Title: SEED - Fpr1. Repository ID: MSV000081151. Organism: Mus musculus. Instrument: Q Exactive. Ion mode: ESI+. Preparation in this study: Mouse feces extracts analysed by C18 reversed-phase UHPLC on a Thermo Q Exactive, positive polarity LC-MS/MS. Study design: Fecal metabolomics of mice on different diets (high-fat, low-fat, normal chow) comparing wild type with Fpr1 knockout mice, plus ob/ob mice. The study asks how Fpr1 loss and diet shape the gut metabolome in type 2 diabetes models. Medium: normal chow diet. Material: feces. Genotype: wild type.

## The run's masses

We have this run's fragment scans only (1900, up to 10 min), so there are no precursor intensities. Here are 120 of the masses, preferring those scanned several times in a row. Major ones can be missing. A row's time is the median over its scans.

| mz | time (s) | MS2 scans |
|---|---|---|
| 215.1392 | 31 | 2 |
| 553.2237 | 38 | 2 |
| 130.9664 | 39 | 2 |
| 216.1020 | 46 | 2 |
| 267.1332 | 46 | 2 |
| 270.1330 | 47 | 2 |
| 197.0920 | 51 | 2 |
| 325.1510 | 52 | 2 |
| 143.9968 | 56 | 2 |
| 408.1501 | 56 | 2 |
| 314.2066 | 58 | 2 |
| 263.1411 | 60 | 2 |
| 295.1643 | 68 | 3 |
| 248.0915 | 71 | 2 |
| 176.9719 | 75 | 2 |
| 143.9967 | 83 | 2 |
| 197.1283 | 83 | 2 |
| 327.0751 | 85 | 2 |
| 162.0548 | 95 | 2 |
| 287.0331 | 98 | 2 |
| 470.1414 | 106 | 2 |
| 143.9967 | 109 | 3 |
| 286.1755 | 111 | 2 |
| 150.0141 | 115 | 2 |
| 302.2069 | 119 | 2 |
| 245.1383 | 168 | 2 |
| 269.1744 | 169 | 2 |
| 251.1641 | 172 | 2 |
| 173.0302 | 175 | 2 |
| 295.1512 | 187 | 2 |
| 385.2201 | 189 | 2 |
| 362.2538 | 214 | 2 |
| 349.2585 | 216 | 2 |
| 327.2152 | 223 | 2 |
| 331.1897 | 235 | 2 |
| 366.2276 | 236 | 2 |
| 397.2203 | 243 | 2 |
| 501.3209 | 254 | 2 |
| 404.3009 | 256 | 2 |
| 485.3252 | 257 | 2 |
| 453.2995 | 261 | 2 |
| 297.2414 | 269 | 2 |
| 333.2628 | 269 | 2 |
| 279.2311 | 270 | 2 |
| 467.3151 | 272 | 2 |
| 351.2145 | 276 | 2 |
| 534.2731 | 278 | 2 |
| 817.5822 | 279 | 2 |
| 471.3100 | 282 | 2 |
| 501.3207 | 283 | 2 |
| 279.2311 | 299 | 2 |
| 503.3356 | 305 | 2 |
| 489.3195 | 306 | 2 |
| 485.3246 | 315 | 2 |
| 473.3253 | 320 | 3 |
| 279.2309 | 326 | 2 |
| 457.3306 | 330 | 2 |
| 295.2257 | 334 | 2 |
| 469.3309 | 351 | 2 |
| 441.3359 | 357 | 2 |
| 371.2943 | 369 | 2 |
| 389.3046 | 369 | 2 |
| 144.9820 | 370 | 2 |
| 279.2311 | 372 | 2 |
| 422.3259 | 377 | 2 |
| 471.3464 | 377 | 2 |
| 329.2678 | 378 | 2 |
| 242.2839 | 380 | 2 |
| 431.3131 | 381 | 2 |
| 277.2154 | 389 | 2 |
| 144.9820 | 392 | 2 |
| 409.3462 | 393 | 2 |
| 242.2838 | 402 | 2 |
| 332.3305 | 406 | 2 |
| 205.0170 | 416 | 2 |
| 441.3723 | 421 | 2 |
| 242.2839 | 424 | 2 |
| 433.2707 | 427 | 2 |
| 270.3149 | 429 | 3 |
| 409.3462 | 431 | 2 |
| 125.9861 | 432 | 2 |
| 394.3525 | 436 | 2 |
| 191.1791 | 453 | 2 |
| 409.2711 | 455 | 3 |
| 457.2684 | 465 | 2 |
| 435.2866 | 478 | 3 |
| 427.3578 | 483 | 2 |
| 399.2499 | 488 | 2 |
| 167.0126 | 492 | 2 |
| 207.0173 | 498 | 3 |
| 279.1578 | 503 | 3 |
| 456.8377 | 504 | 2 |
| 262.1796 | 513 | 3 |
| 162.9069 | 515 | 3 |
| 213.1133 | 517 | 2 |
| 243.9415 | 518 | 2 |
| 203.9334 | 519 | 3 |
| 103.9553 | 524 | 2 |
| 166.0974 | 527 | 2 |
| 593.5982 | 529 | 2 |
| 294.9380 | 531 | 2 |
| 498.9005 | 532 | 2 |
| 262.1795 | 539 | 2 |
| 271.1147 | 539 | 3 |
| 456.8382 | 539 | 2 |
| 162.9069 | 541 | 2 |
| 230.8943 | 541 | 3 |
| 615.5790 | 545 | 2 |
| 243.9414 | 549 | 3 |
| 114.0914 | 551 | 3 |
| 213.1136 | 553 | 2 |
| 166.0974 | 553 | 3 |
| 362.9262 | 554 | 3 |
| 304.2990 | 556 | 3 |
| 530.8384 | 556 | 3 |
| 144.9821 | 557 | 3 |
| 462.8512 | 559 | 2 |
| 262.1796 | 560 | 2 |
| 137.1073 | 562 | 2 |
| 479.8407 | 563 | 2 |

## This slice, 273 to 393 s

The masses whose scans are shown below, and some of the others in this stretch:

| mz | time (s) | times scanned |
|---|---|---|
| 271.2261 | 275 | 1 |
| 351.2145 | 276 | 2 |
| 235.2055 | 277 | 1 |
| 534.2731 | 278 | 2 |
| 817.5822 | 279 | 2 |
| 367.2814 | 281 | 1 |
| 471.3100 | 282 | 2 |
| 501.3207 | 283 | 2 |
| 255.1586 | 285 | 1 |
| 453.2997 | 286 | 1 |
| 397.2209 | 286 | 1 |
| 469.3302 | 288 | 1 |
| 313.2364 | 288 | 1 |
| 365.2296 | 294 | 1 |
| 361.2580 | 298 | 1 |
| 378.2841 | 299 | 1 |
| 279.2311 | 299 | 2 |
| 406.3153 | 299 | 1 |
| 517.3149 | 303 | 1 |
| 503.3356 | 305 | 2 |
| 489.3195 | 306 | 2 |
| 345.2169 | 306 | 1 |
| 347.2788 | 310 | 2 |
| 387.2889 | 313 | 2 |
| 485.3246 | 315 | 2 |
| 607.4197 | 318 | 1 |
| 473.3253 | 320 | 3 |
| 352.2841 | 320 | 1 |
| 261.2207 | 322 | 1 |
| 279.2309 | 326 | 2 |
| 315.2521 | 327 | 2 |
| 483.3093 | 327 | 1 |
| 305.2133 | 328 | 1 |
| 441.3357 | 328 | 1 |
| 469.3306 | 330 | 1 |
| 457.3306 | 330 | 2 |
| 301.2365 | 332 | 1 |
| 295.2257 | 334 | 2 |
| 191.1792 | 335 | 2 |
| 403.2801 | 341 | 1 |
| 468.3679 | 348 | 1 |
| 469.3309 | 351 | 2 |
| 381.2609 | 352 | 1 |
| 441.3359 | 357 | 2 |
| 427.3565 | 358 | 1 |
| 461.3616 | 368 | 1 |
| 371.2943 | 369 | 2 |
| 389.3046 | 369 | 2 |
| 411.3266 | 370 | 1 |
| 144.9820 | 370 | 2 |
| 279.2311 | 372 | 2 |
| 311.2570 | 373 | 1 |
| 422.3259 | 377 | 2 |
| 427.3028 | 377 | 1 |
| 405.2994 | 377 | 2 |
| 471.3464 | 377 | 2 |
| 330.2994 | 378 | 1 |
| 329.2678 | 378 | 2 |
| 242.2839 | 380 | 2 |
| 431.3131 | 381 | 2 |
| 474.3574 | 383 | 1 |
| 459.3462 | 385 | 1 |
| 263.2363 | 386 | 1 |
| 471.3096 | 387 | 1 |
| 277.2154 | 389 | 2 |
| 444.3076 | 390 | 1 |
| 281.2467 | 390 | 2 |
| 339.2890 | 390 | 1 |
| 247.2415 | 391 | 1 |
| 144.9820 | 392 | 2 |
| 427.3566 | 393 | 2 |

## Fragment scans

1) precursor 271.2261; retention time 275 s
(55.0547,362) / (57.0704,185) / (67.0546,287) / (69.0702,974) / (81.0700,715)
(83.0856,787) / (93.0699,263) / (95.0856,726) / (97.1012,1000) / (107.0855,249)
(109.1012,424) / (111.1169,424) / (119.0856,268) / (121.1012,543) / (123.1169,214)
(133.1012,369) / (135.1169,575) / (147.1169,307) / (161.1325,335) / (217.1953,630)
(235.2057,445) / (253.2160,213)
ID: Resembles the [M+H]+ spectrum of FA 16:1 (m/z 255.2319); the precursor differs by +O. So [M+H]+ of C16H30O3. Probably an extra oxygen (hydroxylated or oxidized form); the site is not known. The link is tentative.
Peak formulas, by exact mass: m/z 55.0547 C4H7+; m/z 57.0704 C4H9+; m/z 67.0546 C5H7+; m/z 69.0702 C5H9+; m/z 81.0700 C6H9+; m/z 83.0856 C6H11+; m/z 93.0699 C7H9+; m/z 95.0856 C7H11+; m/z 97.1012 C7H13+; m/z 107.0855 C8H11+; m/z 109.1012 C8H13+; m/z 111.1169 C8H15+; m/z 121.1012 C9H13+; m/z 123.1169 C9H15+; m/z 135.1169 C10H15+; m/z 235.2057 C16H27O+ (loss of 2 H2O); m/z 253.2160 C16H29O2+ (loss of H2O)

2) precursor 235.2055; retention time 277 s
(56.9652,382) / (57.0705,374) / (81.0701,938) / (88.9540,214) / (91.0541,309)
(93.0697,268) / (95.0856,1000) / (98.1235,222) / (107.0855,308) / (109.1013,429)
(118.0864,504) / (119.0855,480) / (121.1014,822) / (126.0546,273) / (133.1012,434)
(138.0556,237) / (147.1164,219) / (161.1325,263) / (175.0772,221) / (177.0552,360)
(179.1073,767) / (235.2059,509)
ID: Appears at about the same time as scan 1, and the two masses fit one molecule, C16H30O3, as [M+H]+ there and [M+H-2H2O]+ here. The ion is then C16H27O+.
Possible structures for C16H26O [M+H]+ (probability): COC1(C)CCC2C(C3=C(C)CCC31)C2(C)C, p=0.10; something else, p=0.90
Peak formulas, by exact mass: m/z 57.0705 C4H9+; m/z 81.0701 C6H9+; m/z 91.0541 C7H7+; m/z 93.0697 C7H9+; m/z 95.0856 C7H11+; m/z 107.0855 C8H11+; m/z 109.1013 C8H13+; m/z 119.0855 C9H11+; m/z 121.1014 C9H13+; m/z 133.1012 C10H13+; m/z 147.1164 C11H15+ (loss of C5H12O); m/z 161.1325 C12H17+ (loss of C4H10O); m/z 235.2059 precursor

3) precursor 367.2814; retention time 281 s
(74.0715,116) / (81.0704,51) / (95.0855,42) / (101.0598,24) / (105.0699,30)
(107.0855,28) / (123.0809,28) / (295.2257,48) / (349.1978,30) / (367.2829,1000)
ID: Low-mass fragments fit 123.0809 C8H11O+, 107.0855 C8H11+, 105.0699 C8H9+, 101.0598 C5H9O2+, 95.0855 C7H11+, 81.0704 C6H9+, 74.0715 C2H8N3+. Candidate ion formulas, none certain: C18H35N6O2+ 0.14. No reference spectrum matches.

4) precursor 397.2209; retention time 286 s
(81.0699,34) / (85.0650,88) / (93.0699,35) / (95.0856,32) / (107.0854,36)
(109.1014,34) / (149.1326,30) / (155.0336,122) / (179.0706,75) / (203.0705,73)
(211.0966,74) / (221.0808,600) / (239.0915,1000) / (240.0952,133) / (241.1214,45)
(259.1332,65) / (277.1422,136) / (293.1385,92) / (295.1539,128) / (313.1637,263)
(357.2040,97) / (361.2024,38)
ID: Likely formula C21H32O7 ([M+H]+, ion C21H33O7+). (p = 0.91).
Peak formulas, by exact mass: m/z 85.0650 C5H9O+; m/z 155.0336 C7H7O4+; m/z 179.0706 C10H11O3+; m/z 203.0705 C12H11O3+; m/z 211.0966 C11H15O4+; m/z 221.0808 C12H13O4+; m/z 239.0915 C12H15O5+; m/z 277.1422 C16H21O4+; m/z 293.1385 C16H21O5+; m/z 295.1539 C16H23O5+; m/z 313.1637 C16H25O6+ (loss of C5H8O)

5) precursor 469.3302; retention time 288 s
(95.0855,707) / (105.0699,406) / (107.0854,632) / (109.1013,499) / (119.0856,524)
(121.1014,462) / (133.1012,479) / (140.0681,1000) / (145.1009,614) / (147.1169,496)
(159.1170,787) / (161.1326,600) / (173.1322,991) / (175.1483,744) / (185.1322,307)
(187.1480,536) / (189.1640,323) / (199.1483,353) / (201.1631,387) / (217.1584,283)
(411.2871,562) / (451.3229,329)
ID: Ion formula C30H45O4+; adduct and structure open. (p = 1.00).
Peak formulas, by exact mass: m/z 95.0855 C7H11+; m/z 105.0699 C8H9+; m/z 107.0854 C8H11+; m/z 109.1013 C8H13+; m/z 119.0856 C9H11+; m/z 121.1014 C9H13+; m/z 133.1012 C10H13+; m/z 145.1009 C11H13+; m/z 147.1169 C11H15+; m/z 159.1170 C12H15+; m/z 161.1326 C12H17+; m/z 173.1322 C13H17+; m/z 175.1483 C13H19+; m/z 185.1322 C14H17+; m/z 187.1480 C14H19+; m/z 189.1640 C14H21+; m/z 199.1483 C15H19+; m/z 201.1631 C15H21+; m/z 217.1584 C15H21O+; m/z 411.2871 C27H39O3+ (loss of C3H6O); m/z 451.3229 C30H43O3+ (loss of H2O)

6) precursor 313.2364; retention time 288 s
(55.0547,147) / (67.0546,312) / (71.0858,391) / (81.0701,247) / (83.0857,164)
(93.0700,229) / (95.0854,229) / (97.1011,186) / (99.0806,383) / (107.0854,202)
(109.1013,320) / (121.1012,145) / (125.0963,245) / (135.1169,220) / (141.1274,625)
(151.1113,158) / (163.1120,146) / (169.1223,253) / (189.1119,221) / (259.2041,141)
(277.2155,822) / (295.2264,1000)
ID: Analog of FA 18:2;O; mass difference +15.9949, +O. Ion C18H33O4+, neutral C18H32O4. Treat the relationship as a lead only.
Peak formulas, by exact mass: m/z 55.0547 C4H7+; m/z 67.0546 C5H7+; m/z 71.0858 C5H11+; m/z 81.0701 C6H9+; m/z 83.0857 C6H11+; m/z 93.0700 C7H9+; m/z 95.0854 C7H11+; m/z 97.1011 C7H13+; m/z 99.0806 C6H11O+; m/z 107.0854 C8H11+; m/z 109.1013 C8H13+; m/z 121.1012 C9H13+; m/z 125.0963 C8H13O+; m/z 135.1169 C10H15+; m/z 151.1113 C10H15O+; m/z 163.1120 C11H15O+; m/z 169.1223 C10H17O2+; m/z 277.2155 C18H29O2+ (loss of 2 H2O); m/z 295.2264 C18H31O3+ (loss of H2O)

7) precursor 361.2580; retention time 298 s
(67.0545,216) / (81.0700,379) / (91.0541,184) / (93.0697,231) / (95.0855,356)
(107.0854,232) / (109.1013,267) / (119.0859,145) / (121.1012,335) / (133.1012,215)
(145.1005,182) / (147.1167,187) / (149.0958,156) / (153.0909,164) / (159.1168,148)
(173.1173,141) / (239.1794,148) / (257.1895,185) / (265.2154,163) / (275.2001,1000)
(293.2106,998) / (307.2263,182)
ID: Likely formula C19H36O6 ([M+H]+, ion C19H37O6+). (p = 0.96). Likely class: Fatty Acyls.
Peak formulas, by exact mass: m/z 67.0545 C5H7+; m/z 81.0700 C6H9+; m/z 91.0541 C7H7+; m/z 93.0697 C7H9+; m/z 95.0855 C7H11+; m/z 107.0854 C8H11+; m/z 109.1013 C8H13+; m/z 119.0859 C9H11+; m/z 121.1012 C9H13+; m/z 133.1012 C10H13+; m/z 145.1005 C11H13+; m/z 147.1167 C11H15+; m/z 149.0958 C10H13O+; m/z 153.0909 C9H13O2+; m/z 159.1168 C12H15+; m/z 173.1173 C9H17O3+; m/z 257.1895 C18H25O+; m/z 265.2154 C17H29O2+; m/z 275.2001 C18H27O2+; m/z 293.2106 C18H29O3+; m/z 307.2263 C19H31O3+ (loss of 3 H2O)

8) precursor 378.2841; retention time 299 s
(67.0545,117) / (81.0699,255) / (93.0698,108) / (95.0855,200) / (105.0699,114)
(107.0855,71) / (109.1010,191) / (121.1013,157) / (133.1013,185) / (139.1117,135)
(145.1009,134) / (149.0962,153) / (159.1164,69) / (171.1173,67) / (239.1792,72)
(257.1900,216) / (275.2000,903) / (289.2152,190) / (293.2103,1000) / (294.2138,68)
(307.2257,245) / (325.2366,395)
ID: Comes out with scan 7, and the two masses fit one molecule, C19H36O6, as [M+H]+ there and [M+NH4]+ here. The ion is then C19H40NO6+.
Peak formulas, by exact mass: m/z 67.0545 C5H7+; m/z 81.0699 C6H9+; m/z 93.0698 C7H9+; m/z 95.0855 C7H11+; m/z 105.0699 C8H9+; m/z 107.0855 C8H11+; m/z 109.1010 C8H13+; m/z 121.1013 C9H13+; m/z 133.1013 C10H13+; m/z 139.1117 C9H15O+; m/z 145.1009 C11H13+; m/z 149.0962 C10H13O+; m/z 159.1164 C12H15+; m/z 171.1173 C13H15+; m/z 275.2000 C18H27O2+; m/z 289.2152 C19H29O2+; m/z 293.2103 C18H29O3+; m/z 307.2257 C19H31O3+; m/z 325.2366 C19H33O4+ (loss of 2 H2O + NH3)

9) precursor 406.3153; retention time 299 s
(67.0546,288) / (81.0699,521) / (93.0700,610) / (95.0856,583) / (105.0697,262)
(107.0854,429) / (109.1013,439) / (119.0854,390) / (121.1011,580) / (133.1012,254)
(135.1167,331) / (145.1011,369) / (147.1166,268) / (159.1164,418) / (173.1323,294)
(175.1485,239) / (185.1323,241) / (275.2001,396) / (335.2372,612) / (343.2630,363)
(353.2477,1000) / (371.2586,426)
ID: Low-mass fragments fit 173.1323 C13H17+, 159.1164 C12H15+, 147.1166 C11H15+, 145.1011 C11H13+, 135.1167 C10H15+, 133.1012 C10H13+, 121.1011 C9H13+, 119.0854 C9H11+, 109.1013 C8H13+, 107.0854 C8H11+, 105.0697 C8H9+, 95.0856 C7H11+, 93.0700 C7H9+, 81.0699 C6H9+, 67.0546 C5H7+. No confident formula. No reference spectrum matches.

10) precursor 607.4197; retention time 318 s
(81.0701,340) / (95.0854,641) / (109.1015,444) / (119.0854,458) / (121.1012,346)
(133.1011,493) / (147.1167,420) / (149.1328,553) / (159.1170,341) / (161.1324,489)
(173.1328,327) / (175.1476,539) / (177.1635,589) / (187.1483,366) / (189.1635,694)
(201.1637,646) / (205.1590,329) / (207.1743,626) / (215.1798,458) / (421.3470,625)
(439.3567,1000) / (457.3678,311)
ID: Likely formula C35H58O8 ([M+H]+, ion C35H59O8+). (p = 0.96).
Possible structures for C35H58O8 [M+H]+ (probability): CC1(C)CC2C3=CCC4C5(C)CCC(O)C(C)(CO)C5CCC4(C)C3(C)CCC2(C)C(OC2OCC(O)C(O)C2O)C1O, p=0.13; CC1(C)CC2C3=CCC4C5(C)CCC(O)C(C)(CO)C5CCC4(C)C3(C)CCC2(C)C(O)C1OC1OCC(O)C(O)C1O, p=0.05; something else, p=0.82
Peak formulas, by exact mass: m/z 81.0701 C6H9+; m/z 95.0854 C7H11+; m/z 109.1015 C8H13+; m/z 119.0854 C9H11+; m/z 121.1012 C9H13+; m/z 133.1011 C10H13+; m/z 147.1167 C11H15+; m/z 149.1328 C11H17+; m/z 159.1170 C12H15+; m/z 161.1324 C12H17+; m/z 173.1328 C13H17+; m/z 175.1476 C13H19+; m/z 177.1635 C13H21+; m/z 187.1483 C14H19+; m/z 189.1635 C14H21+; m/z 201.1637 C15H21+; m/z 205.1590 C14H21O+; m/z 207.1743 C14H23O+; m/z 215.1798 C16H23+; m/z 439.3567 C30H47O2+; m/z 457.3678 C30H49O3+

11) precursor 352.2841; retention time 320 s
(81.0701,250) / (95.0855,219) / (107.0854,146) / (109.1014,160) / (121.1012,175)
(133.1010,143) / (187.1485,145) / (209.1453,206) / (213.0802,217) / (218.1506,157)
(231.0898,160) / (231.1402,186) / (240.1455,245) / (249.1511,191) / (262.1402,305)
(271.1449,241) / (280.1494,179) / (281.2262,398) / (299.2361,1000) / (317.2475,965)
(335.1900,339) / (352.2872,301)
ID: Ion formula C21H38NO3+; adduct and structure open. (p = 1.00).
Possible structures (probability): CC(=O)C1CCC2C3CC(O)C4CC(O)CCC4(C)C3CCC12C as [M+NH4]+, p=0.11; 5alpha-pregnan-3alpha,11beta-diol-20-one, CC(=O)C1CCC2C3CCC4CC(O)CCC4(C)C3C(O)CC12C as [M+NH4]+, p=0.07; CC(O)C1CCC2(N)C3CCC4CC(O)CCC4(C)C3CC(O)C12C as [M+H]+, p=0.06; something else, p=0.76
Peak formulas, by exact mass: m/z 81.0701 C6H9+; m/z 95.0855 C7H11+; m/z 107.0854 C8H11+; m/z 109.1014 C8H13+; m/z 121.1012 C9H13+; m/z 133.1010 C10H13+; m/z 187.1485 C14H19+; m/z 281.2262 C21H29+; m/z 299.2361 C21H31O+ (loss of 2 H2O + NH3); m/z 317.2475 C21H33O2+ (loss of H2O + NH3); m/z 352.2872 precursor

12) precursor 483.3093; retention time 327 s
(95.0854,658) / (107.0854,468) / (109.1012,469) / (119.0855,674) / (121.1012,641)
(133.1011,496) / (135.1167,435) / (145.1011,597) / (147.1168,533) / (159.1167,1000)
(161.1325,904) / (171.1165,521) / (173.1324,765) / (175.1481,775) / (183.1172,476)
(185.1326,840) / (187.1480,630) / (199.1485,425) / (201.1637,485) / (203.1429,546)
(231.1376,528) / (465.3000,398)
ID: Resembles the [M+H-H2O]+ spectrum of Arjungenin (CC1(C)CCC2(C(=O)O)CCC3(C)C(=CCC4C5(C)CC(O)C(O)C(C)(CO)C5CCC43C)C2C1O, m/z 487.3418); the precursor differs by -H4. That gives C30H43O5+. The link is tentative.
Peak formulas, by exact mass: m/z 95.0854 C7H11+; m/z 109.1012 C8H13+; m/z 119.0855 C9H11+; m/z 121.1012 C9H13+; m/z 133.1011 C10H13+; m/z 135.1167 C10H15+; m/z 145.1011 C11H13+; m/z 147.1168 C11H15+; m/z 159.1167 C12H15+; m/z 161.1325 C12H17+; m/z 171.1165 C13H15+; m/z 173.1324 C13H17+; m/z 175.1481 C13H19+; m/z 183.1172 C14H15+; m/z 185.1326 C14H17+; m/z 187.1480 C14H19+; m/z 199.1485 C15H19+; m/z 201.1637 C15H21+; m/z 231.1376 C15H19O2+

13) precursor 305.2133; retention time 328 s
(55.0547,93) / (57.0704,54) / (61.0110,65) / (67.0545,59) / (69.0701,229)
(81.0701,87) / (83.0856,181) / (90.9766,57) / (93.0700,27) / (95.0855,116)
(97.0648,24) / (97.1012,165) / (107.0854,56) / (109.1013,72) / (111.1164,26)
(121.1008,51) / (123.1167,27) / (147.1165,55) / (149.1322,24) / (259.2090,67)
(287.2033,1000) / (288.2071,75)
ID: Likely formula C16H32O3S ([M+H]+, ion C16H33O3S+). (p = 0.96).
Peak formulas, by exact mass: m/z 55.0547 C4H7+; m/z 57.0704 C4H9+; m/z 61.0110 C2H5S+; m/z 67.0545 C5H7+; m/z 69.0701 C5H9+; m/z 81.0701 C6H9+; m/z 83.0856 C6H11+; m/z 95.0855 C7H11+; m/z 97.1012 C7H13+; m/z 107.0854 C8H11+; m/z 109.1013 C8H13+; m/z 121.1008 C9H13+; m/z 147.1165 C11H15+; m/z 259.2090 C15H31OS+ (loss of CH2O2); m/z 287.2033 C16H31O2S+ (loss of H2O)

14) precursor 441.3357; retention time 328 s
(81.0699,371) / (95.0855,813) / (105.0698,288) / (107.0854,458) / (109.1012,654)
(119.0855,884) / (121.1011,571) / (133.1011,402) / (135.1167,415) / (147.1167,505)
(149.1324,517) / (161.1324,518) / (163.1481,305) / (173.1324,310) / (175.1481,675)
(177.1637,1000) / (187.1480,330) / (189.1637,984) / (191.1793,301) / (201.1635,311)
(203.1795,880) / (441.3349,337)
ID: Level 3: related to the [M+H-H2O]+ ion of Ursolic acid, CC1CCC2(C(=O)O)CCC3(C)C(=CCC4C5(C)CCC(O)C(C)(C)C5CCC43C)C2C1C, with +O -CH2 (+1.9793 Da). Ion formula C29H45O3+. The formula is firmer than the structure.
Peak formulas, by exact mass: m/z 81.0699 C6H9+; m/z 95.0855 C7H11+; m/z 105.0698 C8H9+; m/z 107.0854 C8H11+; m/z 109.1012 C8H13+; m/z 119.0855 C9H11+; m/z 121.1011 C9H13+; m/z 133.1011 C10H13+; m/z 135.1167 C10H15+; m/z 147.1167 C11H15+; m/z 149.1324 C11H17+; m/z 161.1324 C12H17+; m/z 163.1481 C12H19+; m/z 173.1324 C13H17+; m/z 175.1481 C13H19+; m/z 177.1637 C13H21+; m/z 187.1480 C14H19+; m/z 189.1637 C14H21+; m/z 191.1793 C14H23+; m/z 201.1635 C15H21+; m/z 203.1795 C15H23+; m/z 441.3349 precursor

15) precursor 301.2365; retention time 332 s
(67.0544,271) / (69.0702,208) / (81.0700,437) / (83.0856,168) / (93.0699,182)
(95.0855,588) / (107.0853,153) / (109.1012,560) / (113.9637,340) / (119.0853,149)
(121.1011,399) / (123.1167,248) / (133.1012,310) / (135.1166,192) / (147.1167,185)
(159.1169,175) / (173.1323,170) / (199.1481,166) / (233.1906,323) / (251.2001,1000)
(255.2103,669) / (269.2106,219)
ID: Likely formula C17H32O4 ([M+H]+, ion C17H33O4+). (p = 0.96).
Possible structures for C17H32O4 [M+H]+ (probability): methyl 16-hydroxy-9-oxohexadecanoate, COC(=O)CCCCCCCC(=O)CCCCCCCO, p=0.49; methyl 16-hydroxy-8-oxohexadecanoate, COC(=O)CCCCCCC(=O)CCCCCCCCO, p=0.05; something else, p=0.46
Peak formulas, by exact mass: m/z 67.0544 C5H7+; m/z 69.0702 C5H9+; m/z 81.0700 C6H9+; m/z 83.0856 C6H11+; m/z 93.0699 C7H9+; m/z 95.0855 C7H11+; m/z 107.0853 C8H11+; m/z 109.1012 C8H13+; m/z 119.0853 C9H11+; m/z 121.1011 C9H13+; m/z 123.1167 C9H15+; m/z 133.1012 C10H13+; m/z 135.1166 C10H15+; m/z 147.1167 C11H15+; m/z 159.1169 C12H15+; m/z 199.1481 C15H19+; m/z 233.1906 C16H25O+; m/z 251.2001 C16H27O2+; m/z 269.2106 C16H29O3+ (loss of CH4O)

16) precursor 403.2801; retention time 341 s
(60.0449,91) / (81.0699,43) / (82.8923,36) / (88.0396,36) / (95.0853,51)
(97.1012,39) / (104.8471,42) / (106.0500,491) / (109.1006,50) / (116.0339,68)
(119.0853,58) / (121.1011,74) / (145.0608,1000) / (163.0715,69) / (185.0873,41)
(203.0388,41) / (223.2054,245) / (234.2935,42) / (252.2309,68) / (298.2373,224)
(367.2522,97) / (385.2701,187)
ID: Likely formula C20H38N2O6 ([M+H]+, ion C20H39N2O6+). (p = 0.98).
Possible structures for C20H38N2O6 [M+H]+ (probability): CC(C)CCCCCCCCCC(O)CC(=O)NCC(=O)NC(CO)C(=O)O (in silico), p=0.12; CCCCCCCCCCCCC(O)CC(=O)NCC(=O)NC(CO)C(=O)O (in silico), p=0.06; something else, p=0.82
Peak formulas, by exact mass: m/z 60.0449 C2H6NO+; m/z 81.0699 C6H9+; m/z 95.0853 C7H11+; m/z 106.0500 C3H8NO3+; m/z 109.1006 C8H13+; m/z 116.0339 C4H6NO3+; m/z 119.0853 C9H11+; m/z 121.1011 C9H13+; m/z 145.0608 C5H9N2O3+; m/z 163.0715 C5H11N2O4+; m/z 223.2054 C15H27O+; m/z 252.2309 C16H30NO+; m/z 298.2373 C17H32NO3+; m/z 385.2701 C20H37N2O5+ (loss of H2O)

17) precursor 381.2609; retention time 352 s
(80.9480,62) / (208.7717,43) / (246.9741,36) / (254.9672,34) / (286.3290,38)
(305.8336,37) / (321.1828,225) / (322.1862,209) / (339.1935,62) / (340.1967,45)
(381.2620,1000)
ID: Best ion formula, uncertain: C20H38NaO5+. This ion alone may not settle the call.

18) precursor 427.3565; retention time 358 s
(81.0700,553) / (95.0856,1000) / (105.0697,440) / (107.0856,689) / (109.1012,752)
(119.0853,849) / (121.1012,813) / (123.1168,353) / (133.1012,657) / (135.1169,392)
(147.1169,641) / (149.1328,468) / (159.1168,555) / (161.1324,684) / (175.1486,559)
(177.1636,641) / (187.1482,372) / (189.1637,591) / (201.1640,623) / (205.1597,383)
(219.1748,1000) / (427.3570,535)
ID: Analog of 17(21)-Hopen-6-one (CC(C)C1=C2CCC3(C)C(CCC4C5(C)CCCC(C)(C)C5C(=O)CC43C)C2(C)CC1); mass difference +1.9793, +O -CH2. Likely C29H46O2, observed as [M+H]+. The formula is firmer than the structure.
Peak formulas, by exact mass: m/z 81.0700 C6H9+; m/z 95.0856 C7H11+; m/z 105.0697 C8H9+; m/z 107.0856 C8H11+; m/z 109.1012 C8H13+; m/z 119.0853 C9H11+; m/z 121.1012 C9H13+; m/z 123.1168 C9H15+; m/z 133.1012 C10H13+; m/z 135.1169 C10H15+; m/z 147.1169 C11H15+; m/z 149.1328 C11H17+; m/z 159.1168 C12H15+; m/z 161.1324 C12H17+; m/z 175.1486 C13H19+; m/z 177.1636 C13H21+; m/z 189.1637 C14H21+; m/z 201.1640 C15H21+; m/z 205.1597 C14H21O+; m/z 219.1748 C15H23O+; m/z 427.3570 precursor

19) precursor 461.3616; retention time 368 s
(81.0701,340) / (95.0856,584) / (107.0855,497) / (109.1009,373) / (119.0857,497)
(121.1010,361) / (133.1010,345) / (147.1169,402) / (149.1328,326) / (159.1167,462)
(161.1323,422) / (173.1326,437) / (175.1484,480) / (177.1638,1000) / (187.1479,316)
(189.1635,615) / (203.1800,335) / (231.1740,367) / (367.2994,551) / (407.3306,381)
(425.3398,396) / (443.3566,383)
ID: Level 3: related to the [M+H-H2O]+ ion of Panaxatriol, CC1(C)CCCC(C)(C2CCC3(C)C2C(O)CC2C4(C)CCC(O)C(C)(C)C4C(O)CC23C)O1, with +O -CH2 (+1.9793 Da). Ion formula C29H49O4+. The link is tentative.
Peak formulas, by exact mass: m/z 81.0701 C6H9+; m/z 95.0856 C7H11+; m/z 107.0855 C8H11+; m/z 109.1009 C8H13+; m/z 119.0857 C9H11+; m/z 121.1010 C9H13+; m/z 133.1010 C10H13+; m/z 147.1169 C11H15+; m/z 149.1328 C11H17+; m/z 159.1167 C12H15+; m/z 161.1323 C12H17+; m/z 173.1326 C13H17+; m/z 175.1484 C13H19+; m/z 177.1638 C13H21+; m/z 187.1479 C14H19+; m/z 189.1635 C14H21+; m/z 203.1800 C15H23+; m/z 407.3306 C29H43O+ (loss of 3 H2O); m/z 425.3398 C29H45O2+ (loss of 2 H2O)

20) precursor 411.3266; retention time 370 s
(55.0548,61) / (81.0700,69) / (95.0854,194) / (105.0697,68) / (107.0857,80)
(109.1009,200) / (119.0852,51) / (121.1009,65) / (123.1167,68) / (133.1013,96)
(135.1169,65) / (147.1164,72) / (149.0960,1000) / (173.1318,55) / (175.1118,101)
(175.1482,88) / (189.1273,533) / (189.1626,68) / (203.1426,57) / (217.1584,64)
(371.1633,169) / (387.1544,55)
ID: Best ion formula, uncertain: C28H43O2+. Possibly formed in the source. (p = 0.90).
Peak formulas, by exact mass: m/z 55.0548 C4H7+; m/z 81.0700 C6H9+; m/z 95.0854 C7H11+; m/z 105.0697 C8H9+; m/z 107.0857 C8H11+; m/z 109.1009 C8H13+; m/z 119.0852 C9H11+; m/z 121.1009 C9H13+; m/z 123.1167 C9H15+; m/z 133.1013 C10H13+; m/z 135.1169 C10H15+; m/z 147.1164 C11H15+; m/z 149.0960 C10H13O+; m/z 173.1318 C13H17+; m/z 175.1118 C12H15O+; m/z 175.1482 C13H19+; m/z 189.1273 C13H17O+; m/z 203.1426 C14H19O+; m/z 217.1584 C15H21O+

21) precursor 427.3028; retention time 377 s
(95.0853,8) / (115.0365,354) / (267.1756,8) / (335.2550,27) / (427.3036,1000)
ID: Likely formula C22H44O6 ([M+Na]+, ion C22H44NaO6+). (p = 0.96).
Peak formulas, by exact mass: m/z 115.0365 C3H8NaO3+; m/z 335.2550 C19H36NaO3+ (loss of C3H8O3); m/z 427.3036 precursor

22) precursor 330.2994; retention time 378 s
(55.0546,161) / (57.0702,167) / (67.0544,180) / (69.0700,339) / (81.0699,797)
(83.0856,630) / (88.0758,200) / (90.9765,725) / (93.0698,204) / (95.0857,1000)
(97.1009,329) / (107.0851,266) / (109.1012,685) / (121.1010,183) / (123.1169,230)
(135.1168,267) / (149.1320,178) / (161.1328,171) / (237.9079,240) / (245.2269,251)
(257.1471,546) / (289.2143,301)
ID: Likely formula C19H36O3 ([M+NH4]+, ion C19H40NO3+). (p = 0.82).
Peak formulas, by exact mass: m/z 55.0546 C4H7+; m/z 57.0702 C4H9+; m/z 67.0544 C5H7+; m/z 69.0700 C5H9+; m/z 81.0699 C6H9+; m/z 83.0856 C6H11+; m/z 93.0698 C7H9+; m/z 95.0857 C7H11+; m/z 97.1009 C7H13+; m/z 107.0851 C8H11+; m/z 109.1012 C8H13+; m/z 121.1010 C9H13+; m/z 123.1169 C9H15+; m/z 135.1168 C10H15+; m/z 149.1320 C11H17+; m/z 161.1328 C12H17+; m/z 245.2269 C18H29+

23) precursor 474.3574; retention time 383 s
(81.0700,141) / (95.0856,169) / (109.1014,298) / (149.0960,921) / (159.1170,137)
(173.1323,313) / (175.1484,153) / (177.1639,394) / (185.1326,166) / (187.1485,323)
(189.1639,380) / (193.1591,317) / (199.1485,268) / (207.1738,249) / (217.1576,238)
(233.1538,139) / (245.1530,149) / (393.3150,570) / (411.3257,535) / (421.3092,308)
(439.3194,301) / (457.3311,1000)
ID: Ion formula C29H48NO4+; adduct and structure open. (p = 1.00).
Peak formulas, by exact mass: m/z 81.0700 C6H9+; m/z 95.0856 C7H11+; m/z 109.1014 C8H13+; m/z 149.0960 C10H13O+; m/z 159.1170 C12H15+; m/z 173.1323 C13H17+; m/z 175.1484 C13H19+; m/z 177.1639 C13H21+; m/z 185.1326 C14H17+; m/z 187.1485 C14H19+; m/z 189.1639 C14H21+; m/z 193.1591 C13H21O+; m/z 199.1485 C15H19+; m/z 207.1738 C14H23O+; m/z 217.1576 C15H21O+; m/z 233.1538 C15H21O2+; m/z 245.1530 C16H21O2+; m/z 393.3150 C28H41O+; m/z 411.3257 C28H43O2+ (loss of CH5NO2); m/z 421.3092 C29H41O2+ (loss of 2 H2O + NH3); m/z 439.3194 C29H43O3+ (loss of H2O + NH3); m/z 457.3311 C29H45O4+ (loss of NH3)

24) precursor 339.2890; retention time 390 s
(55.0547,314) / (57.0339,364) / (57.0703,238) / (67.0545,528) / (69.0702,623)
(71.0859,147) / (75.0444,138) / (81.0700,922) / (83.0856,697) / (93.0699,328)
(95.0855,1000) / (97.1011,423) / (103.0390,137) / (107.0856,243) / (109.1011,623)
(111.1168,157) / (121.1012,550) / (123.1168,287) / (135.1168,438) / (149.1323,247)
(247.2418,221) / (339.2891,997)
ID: Ion formula C21H39O3+; adduct and structure open. (p = 1.00). Likely class: Glycerolipids.
Peak formulas, by exact mass: m/z 55.0547 C4H7+; m/z 57.0339 C3H5O+; m/z 57.0703 C4H9+; m/z 67.0545 C5H7+; m/z 69.0702 C5H9+; m/z 71.0859 C5H11+; m/z 75.0444 C3H7O2+; m/z 81.0700 C6H9+; m/z 83.0856 C6H11+; m/z 93.0699 C7H9+; m/z 95.0855 C7H11+; m/z 97.1011 C7H13+; m/z 103.0390 C4H7O3+; m/z 107.0856 C8H11+; m/z 109.1011 C8H13+; m/z 111.1168 C8H15+; m/z 121.1012 C9H13+; m/z 123.1168 C9H15+; m/z 135.1168 C10H15+; m/z 149.1323 C11H17+; m/z 247.2418 C18H31+ (loss of C3H8O3); m/z 339.2891 precursor

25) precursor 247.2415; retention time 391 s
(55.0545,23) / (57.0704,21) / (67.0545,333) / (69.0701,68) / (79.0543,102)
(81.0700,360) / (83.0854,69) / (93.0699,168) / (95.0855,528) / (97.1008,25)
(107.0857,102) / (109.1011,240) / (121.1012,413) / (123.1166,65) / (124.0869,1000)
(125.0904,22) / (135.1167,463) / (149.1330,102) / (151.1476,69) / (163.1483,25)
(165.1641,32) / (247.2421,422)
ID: Ion formula C18H31+; adduct and structure open. (p = 1.00).
Possible structures (probability): octadeca-7,9,12-trien-6-ol, CCCCCC=CCC=CC=CC(O)CCCCC as [M+H-H2O]+, p=0.16; octadeca-9,12,15-trien-8-ol, CCC=CCC=CCC=CC(O)CCCCCCC as [M+H-H2O]+, p=0.08; octadeca-3,6,9,12-tetraene, CCC=CCC=CCC=CCC=CCCCCC as [M+H]+, p=0.06; something else, p=0.70
Peak formulas, by exact mass: m/z 67.0545 C5H7+; m/z 69.0701 C5H9+; m/z 79.0543 C6H7+; m/z 81.0700 C6H9+; m/z 83.0854 C6H11+; m/z 93.0699 C7H9+; m/z 95.0855 C7H11+; m/z 107.0857 C8H11+; m/z 109.1011 C8H13+; m/z 121.1012 C9H13+; m/z 123.1166 C9H15+; m/z 135.1167 C10H15+; m/z 149.1330 C11H17+ (loss of C7H14); m/z 151.1476 C11H19+ (loss of C7H12); m/z 247.2421 precursor

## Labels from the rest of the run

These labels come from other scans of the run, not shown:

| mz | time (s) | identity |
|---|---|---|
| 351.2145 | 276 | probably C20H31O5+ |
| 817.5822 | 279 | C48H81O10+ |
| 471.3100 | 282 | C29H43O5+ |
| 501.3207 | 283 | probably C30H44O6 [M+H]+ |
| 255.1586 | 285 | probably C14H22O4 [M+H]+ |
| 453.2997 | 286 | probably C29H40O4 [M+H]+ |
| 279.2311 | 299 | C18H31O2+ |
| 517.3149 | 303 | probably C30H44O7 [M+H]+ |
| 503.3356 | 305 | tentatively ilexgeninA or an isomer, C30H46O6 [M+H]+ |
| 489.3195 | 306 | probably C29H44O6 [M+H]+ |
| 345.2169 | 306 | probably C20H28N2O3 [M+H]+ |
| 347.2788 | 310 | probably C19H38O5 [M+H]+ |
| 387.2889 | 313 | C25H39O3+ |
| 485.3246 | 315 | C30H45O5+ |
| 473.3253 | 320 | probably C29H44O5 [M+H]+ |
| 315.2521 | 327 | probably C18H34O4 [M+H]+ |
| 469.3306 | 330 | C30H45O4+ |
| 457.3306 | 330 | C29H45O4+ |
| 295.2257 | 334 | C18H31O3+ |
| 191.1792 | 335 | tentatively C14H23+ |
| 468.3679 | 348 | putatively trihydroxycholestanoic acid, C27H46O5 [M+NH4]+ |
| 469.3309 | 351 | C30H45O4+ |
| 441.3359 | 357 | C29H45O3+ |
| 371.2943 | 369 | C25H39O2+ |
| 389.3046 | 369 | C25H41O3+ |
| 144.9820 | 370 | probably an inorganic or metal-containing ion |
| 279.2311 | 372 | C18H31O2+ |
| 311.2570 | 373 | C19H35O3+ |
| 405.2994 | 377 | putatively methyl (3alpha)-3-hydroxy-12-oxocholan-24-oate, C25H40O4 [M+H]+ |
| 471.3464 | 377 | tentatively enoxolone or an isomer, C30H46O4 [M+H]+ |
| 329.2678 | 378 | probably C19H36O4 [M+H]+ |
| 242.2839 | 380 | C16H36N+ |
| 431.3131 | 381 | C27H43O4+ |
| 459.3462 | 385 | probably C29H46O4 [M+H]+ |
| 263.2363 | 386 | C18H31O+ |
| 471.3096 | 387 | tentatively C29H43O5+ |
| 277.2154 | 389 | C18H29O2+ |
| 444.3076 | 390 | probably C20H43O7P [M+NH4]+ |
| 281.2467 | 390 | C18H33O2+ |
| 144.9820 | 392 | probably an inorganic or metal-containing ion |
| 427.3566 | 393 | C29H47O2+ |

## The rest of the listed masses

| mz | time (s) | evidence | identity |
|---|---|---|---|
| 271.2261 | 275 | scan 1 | probably C16H30O3 [M+H]+ |
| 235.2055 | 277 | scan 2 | C16H27O+ |
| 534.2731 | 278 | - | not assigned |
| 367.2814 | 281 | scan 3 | not assigned |
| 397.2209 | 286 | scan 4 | probably C21H32O7 [M+H]+ |
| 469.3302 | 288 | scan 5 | C30H45O4+ |
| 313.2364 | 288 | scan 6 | C18H33O4+ |
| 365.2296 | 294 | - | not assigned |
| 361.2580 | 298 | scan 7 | probably C19H36O6 [M+H]+ |
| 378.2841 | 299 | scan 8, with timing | probably [M+NH4]+ of the molecule that gives 361.2580 (C19H36O6) |
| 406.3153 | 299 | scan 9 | not assigned |
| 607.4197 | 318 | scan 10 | probably C35H58O8 [M+H]+ |
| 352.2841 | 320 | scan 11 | C21H38NO3+ |
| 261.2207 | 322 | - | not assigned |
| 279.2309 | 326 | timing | probably [M+H-2H2O]+ of the molecule that gives 315.2521 (C18H34O4) |
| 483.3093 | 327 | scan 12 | C30H43O5+ |
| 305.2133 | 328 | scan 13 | probably C16H32O3S [M+H]+ |
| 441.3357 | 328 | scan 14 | C29H45O3+ |
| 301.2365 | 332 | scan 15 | probably C17H32O4 [M+H]+ |
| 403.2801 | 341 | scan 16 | probably C20H38N2O6 [M+H]+ |
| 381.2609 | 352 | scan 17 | tentatively C20H38NaO5+ |
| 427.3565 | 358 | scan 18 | probably C29H46O2 [M+H]+ |
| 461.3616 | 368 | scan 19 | C29H49O4+ |
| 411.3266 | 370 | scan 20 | tentatively C28H43O2+ |
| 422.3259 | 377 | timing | probably [M+NH4]+ of the molecule that gives 405.2994 (C25H40O4) |
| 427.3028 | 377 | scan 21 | probably C22H44O6 [M+Na]+ |
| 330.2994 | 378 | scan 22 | probably C19H36O3 [M+NH4]+ |
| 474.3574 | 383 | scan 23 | C29H48NO4+ |
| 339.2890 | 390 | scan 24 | C21H39O3+ |
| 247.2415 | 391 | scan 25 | C18H31+ |

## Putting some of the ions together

- At 298 s, 2 masses probably come from one molecule, C19H36O6: 361.2580 [M+H]+ and 378.2841 [M+NH4]+.
- At 327 s, 2 masses probably come from one molecule, C18H34O4: 315.2521 [M+H]+ and 279.2309 [M+H-2H2O]+.
- At 377 s, 2 masses probably come from one molecule, putatively methyl (3alpha)-3-hydroxy-12-oxocholan-24-oate (C25H40O4): 405.2994 [M+H]+ and 422.3259 [M+NH4]+.